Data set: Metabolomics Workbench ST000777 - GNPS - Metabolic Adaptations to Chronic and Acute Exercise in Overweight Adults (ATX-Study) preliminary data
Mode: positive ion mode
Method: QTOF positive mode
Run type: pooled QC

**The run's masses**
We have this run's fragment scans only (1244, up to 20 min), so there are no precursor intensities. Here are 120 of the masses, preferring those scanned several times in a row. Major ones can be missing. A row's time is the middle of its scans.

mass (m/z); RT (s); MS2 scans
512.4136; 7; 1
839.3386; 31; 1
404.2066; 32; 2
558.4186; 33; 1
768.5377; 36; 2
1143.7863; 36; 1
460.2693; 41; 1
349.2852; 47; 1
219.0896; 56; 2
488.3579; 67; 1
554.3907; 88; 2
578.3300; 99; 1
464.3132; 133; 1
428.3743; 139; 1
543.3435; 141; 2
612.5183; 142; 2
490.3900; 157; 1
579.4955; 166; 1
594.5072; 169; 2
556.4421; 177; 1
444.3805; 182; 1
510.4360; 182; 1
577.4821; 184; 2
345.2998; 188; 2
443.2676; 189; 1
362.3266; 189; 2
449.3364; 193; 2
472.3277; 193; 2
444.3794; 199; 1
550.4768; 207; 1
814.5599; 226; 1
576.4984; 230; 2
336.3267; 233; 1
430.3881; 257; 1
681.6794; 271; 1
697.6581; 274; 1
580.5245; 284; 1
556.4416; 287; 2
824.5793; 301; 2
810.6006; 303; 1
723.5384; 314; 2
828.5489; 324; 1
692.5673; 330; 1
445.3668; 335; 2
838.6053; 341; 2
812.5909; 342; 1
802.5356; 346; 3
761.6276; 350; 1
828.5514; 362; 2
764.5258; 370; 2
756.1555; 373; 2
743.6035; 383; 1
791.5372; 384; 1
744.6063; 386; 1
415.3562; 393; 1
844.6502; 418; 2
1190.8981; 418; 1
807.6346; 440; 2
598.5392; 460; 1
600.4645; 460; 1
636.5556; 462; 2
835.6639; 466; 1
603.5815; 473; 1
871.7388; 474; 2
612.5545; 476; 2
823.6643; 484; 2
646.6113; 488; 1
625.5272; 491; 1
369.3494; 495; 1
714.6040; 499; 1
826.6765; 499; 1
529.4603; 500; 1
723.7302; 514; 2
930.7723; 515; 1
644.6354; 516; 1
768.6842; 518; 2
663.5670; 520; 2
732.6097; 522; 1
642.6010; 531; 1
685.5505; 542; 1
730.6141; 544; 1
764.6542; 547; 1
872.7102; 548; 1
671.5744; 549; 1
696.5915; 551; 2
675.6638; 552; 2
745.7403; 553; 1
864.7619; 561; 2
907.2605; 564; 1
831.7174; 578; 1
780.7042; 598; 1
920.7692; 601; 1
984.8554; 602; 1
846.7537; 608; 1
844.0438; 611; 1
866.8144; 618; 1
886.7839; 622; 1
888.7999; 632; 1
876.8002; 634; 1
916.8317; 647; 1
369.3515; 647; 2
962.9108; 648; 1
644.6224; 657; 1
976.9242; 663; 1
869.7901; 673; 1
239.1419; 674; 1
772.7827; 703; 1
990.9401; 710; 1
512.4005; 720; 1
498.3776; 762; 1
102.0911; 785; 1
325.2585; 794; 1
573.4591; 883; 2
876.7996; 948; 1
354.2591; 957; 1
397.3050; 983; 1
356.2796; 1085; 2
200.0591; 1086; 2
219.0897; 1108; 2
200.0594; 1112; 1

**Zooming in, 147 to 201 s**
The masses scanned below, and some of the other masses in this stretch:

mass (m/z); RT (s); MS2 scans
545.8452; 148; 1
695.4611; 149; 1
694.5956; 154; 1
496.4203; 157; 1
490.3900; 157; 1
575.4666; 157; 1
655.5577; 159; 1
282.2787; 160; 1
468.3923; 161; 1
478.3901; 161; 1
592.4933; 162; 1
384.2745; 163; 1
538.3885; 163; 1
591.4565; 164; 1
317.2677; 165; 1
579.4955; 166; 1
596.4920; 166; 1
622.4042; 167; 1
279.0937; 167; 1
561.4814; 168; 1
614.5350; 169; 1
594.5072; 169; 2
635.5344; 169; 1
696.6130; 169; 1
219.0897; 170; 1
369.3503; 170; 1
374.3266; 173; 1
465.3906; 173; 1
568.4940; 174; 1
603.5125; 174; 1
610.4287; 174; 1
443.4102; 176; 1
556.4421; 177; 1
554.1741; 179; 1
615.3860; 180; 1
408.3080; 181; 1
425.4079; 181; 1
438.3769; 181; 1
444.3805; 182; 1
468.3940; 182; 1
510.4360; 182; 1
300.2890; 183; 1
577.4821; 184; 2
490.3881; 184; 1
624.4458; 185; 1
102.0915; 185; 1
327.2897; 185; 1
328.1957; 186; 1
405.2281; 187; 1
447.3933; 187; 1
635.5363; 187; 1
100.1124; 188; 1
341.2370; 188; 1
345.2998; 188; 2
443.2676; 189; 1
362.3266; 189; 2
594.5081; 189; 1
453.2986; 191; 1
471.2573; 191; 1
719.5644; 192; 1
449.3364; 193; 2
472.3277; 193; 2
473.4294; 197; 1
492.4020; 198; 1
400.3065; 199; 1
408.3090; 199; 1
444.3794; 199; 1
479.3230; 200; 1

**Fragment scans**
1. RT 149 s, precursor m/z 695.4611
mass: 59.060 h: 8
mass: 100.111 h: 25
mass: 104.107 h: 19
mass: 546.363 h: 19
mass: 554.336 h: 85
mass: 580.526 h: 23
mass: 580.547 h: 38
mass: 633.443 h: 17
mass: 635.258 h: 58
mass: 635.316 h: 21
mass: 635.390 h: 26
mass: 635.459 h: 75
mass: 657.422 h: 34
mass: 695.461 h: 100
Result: Low-mass fragments fit 104.107 C5H14NO+, 59.060 C2H7N2+. No formula scored well. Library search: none.

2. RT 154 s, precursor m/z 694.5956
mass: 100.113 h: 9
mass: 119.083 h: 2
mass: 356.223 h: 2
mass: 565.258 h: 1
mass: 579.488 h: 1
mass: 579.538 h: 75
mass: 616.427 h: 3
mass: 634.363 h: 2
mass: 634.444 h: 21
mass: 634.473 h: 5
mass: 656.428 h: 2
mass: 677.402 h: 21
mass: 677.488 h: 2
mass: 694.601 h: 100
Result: Low-mass fragments fit 100.113 C6H14N+. Ranked ion formulas (unconfirmed): C42H80NO6+, score 0.21. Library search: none.

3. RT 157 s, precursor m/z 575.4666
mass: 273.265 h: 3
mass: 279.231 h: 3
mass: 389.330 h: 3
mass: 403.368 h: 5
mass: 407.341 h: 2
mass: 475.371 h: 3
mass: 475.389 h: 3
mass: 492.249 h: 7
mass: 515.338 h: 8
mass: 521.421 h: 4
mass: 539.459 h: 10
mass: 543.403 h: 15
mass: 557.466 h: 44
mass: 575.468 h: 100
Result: Composition C36H63O5+; not identified further. Another ion of the same compound would help confirm this.

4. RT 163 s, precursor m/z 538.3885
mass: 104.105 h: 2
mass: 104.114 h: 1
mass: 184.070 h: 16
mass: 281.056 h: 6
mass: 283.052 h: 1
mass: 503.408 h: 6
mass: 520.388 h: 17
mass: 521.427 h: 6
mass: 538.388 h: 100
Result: Ion formula probably C27H57NO7P+. This scan alone may not settle the call.

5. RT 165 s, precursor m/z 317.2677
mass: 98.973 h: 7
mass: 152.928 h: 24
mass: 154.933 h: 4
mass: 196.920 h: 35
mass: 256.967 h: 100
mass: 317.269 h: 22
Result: Ion formula probably C18H37O4+. Some main peaks are unassigned, so the spectrum may be mixed.

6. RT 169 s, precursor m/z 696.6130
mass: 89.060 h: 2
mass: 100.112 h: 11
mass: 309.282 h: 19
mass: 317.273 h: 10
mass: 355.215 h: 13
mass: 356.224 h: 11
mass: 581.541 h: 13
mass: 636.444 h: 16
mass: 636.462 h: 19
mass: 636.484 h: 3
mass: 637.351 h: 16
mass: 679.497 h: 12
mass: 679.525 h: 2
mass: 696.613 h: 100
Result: Ion formula probably C42H82NO6+. This scan alone may not settle the call.

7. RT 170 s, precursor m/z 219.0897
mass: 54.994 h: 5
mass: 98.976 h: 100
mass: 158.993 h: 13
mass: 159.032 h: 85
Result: Reads as metal adduct ion.

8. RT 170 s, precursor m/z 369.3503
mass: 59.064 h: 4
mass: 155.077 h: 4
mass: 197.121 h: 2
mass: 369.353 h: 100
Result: Ion formula probably C27H45+. Possibly formed in the source.

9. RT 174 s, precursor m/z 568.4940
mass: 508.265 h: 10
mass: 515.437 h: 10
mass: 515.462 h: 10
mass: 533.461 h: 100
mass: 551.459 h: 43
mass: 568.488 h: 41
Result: Precursor loses H2O + NH3 to 533.461. Ranked ion formulas (unconfirmed): C34H66NO5+, score 0.59. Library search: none.

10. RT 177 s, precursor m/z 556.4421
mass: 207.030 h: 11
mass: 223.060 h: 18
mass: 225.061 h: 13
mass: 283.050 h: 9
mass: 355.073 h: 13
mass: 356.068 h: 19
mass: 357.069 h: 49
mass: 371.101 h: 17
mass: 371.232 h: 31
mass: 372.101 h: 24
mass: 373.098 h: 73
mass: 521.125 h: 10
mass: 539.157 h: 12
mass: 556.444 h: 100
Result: Composition C28H62NO9+; not identified further. This scan alone may not settle the call. Some main peaks are unassigned, so the spectrum may be mixed.

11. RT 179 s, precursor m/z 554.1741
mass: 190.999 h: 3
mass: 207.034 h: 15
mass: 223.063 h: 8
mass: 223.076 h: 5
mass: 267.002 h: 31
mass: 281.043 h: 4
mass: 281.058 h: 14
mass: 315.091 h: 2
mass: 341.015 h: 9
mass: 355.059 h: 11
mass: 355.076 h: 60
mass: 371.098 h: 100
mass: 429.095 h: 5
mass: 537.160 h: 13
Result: Reads as siloxane background ion.

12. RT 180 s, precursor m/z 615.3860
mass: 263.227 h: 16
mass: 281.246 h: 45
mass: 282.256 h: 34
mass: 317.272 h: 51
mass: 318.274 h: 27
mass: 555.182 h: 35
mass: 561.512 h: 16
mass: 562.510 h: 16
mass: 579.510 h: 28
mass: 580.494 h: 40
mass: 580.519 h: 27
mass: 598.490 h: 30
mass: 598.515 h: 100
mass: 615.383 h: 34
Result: Ion formula probably C34H56NaO8+. Another ion of the same compound would help confirm this.

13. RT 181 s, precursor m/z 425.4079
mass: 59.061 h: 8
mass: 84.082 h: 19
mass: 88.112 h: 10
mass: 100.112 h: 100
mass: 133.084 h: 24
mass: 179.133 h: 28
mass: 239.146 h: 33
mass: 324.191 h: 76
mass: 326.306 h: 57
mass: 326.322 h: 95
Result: Low-mass fragments fit 100.112 C6H14N+, 88.112 C5H14N+, 84.082 C5H10N+, 59.061 C2H7N2+. No formula scored well. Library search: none.

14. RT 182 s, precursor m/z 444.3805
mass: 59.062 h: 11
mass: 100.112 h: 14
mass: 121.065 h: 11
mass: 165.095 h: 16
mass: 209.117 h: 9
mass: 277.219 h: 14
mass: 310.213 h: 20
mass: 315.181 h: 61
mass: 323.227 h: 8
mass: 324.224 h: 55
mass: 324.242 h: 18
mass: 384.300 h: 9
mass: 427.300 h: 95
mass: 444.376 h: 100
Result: Low-mass fragments fit 121.065 C8H9O+, 100.112 C6H14N+. No formula scored well. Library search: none.

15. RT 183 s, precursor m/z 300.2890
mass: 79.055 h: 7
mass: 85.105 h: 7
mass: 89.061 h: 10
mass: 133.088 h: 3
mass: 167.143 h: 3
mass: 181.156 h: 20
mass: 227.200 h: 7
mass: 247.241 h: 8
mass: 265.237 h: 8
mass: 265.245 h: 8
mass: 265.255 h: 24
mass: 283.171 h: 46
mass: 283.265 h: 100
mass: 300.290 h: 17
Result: Composition C18H38NO2+; not identified further. This scan alone may not settle the call.

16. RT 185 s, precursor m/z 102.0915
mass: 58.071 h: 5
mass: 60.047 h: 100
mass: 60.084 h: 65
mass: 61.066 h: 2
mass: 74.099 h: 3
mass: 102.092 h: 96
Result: Ion formula probably C5H12NO+.

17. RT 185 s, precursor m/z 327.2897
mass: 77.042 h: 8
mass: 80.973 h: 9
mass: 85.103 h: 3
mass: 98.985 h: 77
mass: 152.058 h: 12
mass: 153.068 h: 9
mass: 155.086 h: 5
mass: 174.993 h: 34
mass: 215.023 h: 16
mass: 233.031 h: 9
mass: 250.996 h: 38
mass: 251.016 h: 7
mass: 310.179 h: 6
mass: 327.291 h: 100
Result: Ion formula probably C20H39O3+. Another ion of the same compound would help confirm this.

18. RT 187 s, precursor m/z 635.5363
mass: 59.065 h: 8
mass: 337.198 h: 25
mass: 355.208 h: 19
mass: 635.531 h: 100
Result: Ion formula probably C38H71N2O5+. Another ion of the same compound would help confirm this.

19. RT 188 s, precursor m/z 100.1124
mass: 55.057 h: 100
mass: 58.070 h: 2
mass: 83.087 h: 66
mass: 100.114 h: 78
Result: Composition C6H14N+; not identified further.

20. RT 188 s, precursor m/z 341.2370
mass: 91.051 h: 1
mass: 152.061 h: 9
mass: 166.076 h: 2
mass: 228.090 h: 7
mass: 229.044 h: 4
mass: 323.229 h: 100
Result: Likely calcium adduct ion: CaC18H37O3+.

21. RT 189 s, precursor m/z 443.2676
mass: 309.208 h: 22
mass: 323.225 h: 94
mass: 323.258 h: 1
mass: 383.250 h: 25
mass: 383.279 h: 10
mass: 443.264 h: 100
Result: Precursor loses C2H4O2 to 383.250. Ranked ion formulas (unconfirmed): C21H39N4O4S+, score 0.11. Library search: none.

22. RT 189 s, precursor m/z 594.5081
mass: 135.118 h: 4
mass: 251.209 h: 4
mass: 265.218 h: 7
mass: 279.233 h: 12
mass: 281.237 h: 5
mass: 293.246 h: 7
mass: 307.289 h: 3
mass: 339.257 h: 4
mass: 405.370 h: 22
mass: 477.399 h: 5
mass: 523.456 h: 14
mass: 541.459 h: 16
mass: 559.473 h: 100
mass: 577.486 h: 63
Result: Likely formula C36H64O5 ([M+NH4]+, ion C36H68NO5+).
Peak formulas, by exact mass:
265.218: C17H29O2+
279.233: C18H31O2+
559.473: C36H63O4+ (loss of H2O + NH3)
577.486: C36H65O5+ (loss of NH3)

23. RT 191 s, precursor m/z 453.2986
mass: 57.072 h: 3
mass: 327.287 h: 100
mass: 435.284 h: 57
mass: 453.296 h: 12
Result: Ion formula probably C22H46O7P+. This scan alone may not settle the call.

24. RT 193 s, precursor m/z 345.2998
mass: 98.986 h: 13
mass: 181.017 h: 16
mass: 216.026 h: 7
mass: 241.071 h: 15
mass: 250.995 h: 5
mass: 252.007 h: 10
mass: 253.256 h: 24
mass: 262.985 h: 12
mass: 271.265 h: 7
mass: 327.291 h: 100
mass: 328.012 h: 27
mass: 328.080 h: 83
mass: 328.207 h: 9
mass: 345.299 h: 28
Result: Ion formula probably C20H41O4+. This scan alone may not settle the call.

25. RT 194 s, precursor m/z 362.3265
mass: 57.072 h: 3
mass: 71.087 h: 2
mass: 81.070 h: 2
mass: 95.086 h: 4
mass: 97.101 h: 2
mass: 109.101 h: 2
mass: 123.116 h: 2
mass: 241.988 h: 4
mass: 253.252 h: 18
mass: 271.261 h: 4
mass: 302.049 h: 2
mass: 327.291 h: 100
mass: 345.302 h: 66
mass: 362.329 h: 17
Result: Likely the lipid MG 17:0 (C20H40O4, [M+NH4]+).
Peak formulas, by exact mass:
253.252: C17H33O+
327.291: C20H39O3+ (loss of H2O + NH3)
345.302: C20H41O4+ (loss of NH3)
362.329: C20H44NO4+ (precursor)

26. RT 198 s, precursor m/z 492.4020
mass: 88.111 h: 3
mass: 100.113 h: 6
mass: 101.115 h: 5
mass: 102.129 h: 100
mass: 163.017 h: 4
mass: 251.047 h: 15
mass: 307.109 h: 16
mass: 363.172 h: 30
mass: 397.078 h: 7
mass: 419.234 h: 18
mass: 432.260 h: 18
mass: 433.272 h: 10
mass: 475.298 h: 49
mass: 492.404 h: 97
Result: Low-mass fragments fit 102.129 C6H16N+, 100.113 C6H14N+. No formula scored well. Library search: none.

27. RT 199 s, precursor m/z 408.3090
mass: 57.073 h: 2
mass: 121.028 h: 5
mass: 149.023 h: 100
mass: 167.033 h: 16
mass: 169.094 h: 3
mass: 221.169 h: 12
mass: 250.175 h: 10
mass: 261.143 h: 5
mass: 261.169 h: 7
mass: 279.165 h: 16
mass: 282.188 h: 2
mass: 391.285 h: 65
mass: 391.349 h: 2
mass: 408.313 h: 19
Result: Likely formula C24H38O4 ([M+NH4]+, ion C24H42NO4+). Likely class: Benzene and substituted derivatives.
Peak formulas, by exact mass:
121.028: C7H5O2+
149.023: C8H5O3+
391.285: C24H39O4+ (loss of NH3)
408.313: C24H42NO4+ (precursor)

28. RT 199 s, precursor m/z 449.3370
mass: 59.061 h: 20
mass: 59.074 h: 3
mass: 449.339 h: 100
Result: Composition C26H45N2O4+; not identified further. Another ion of the same compound would help confirm this.
Peak formulas, by exact mass:
59.061: C2H7N2+
449.339: C26H45N2O4+ (precursor)

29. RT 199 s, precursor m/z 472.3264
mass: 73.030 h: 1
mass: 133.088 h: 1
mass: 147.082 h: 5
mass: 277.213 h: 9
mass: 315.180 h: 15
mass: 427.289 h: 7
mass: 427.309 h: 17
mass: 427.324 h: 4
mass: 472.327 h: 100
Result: Precursor loses CH3NO to 427.309. Low-mass fragments fit 73.030 C3H5O2+. No formula scored well. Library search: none.

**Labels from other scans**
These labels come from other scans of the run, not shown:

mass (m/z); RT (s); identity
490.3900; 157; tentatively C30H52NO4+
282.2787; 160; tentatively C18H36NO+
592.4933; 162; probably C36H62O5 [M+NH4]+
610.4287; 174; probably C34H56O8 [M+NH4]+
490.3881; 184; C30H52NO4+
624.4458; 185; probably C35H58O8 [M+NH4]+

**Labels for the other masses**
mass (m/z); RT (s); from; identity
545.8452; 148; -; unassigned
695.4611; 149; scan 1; unassigned
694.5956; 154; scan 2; unassigned
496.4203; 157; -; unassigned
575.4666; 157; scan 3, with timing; probably [M+H]+ of the molecule that gives 592.4933 (C36H62O5)
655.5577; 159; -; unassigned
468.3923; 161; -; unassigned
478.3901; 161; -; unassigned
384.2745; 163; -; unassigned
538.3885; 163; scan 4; tentatively C27H57NO7P+
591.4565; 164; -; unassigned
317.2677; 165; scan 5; tentatively C18H37O4+ (the spectrum may be mixed)
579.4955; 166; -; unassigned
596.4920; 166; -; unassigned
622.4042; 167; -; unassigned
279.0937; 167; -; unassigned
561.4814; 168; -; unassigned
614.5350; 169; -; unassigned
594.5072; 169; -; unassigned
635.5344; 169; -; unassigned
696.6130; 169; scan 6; tentatively C42H82NO6+
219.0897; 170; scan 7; probably a metal adduct ion
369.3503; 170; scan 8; tentatively C27H45+
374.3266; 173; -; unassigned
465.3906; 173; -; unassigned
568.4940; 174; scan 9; unassigned
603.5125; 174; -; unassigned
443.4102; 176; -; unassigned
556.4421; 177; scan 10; probably C28H62NO9+ (the spectrum may be mixed)
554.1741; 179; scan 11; probably a siloxane background ion
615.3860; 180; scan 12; tentatively C34H56NaO8+
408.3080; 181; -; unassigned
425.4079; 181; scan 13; unassigned
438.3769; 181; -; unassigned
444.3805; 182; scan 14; unassigned
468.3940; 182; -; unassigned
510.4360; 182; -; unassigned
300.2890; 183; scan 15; probably C18H38NO2+
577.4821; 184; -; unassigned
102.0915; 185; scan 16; tentatively C5H12NO+
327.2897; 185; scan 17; tentatively C20H39O3+
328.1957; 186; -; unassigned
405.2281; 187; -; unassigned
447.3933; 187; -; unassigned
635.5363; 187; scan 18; tentatively C38H71N2O5+
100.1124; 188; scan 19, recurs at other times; probably C6H14N+ (perhaps background, or a peak's tail)
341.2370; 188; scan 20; probably a calcium adduct ion
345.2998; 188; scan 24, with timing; probably [M+H]+ of the molecule that gives 362.3266 (likely MG 17:0)
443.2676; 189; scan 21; unassigned
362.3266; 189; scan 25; likely MG 17:0, C20H40O4 [M+NH4]+
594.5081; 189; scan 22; probably C36H64O5 [M+NH4]+
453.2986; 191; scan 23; tentatively C22H46O7P+
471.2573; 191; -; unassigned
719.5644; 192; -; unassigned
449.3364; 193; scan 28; probably C26H45N2O4+
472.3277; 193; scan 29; unassigned
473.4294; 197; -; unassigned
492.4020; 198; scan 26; unassigned
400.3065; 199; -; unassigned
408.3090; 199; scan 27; probably C24H38O4 [M+NH4]+
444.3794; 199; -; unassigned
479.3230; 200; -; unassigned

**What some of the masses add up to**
- At 162 s, 2 masses probably come from one molecule, C36H62O5: 592.4933 [M+NH4]+ and 575.4666 [M+H]+.
- At 189 s, 2 masses probably come from one molecule, likely MG 17:0 (C20H40O4): 362.3266 [M+NH4]+ and 345.2998 [M+H]+.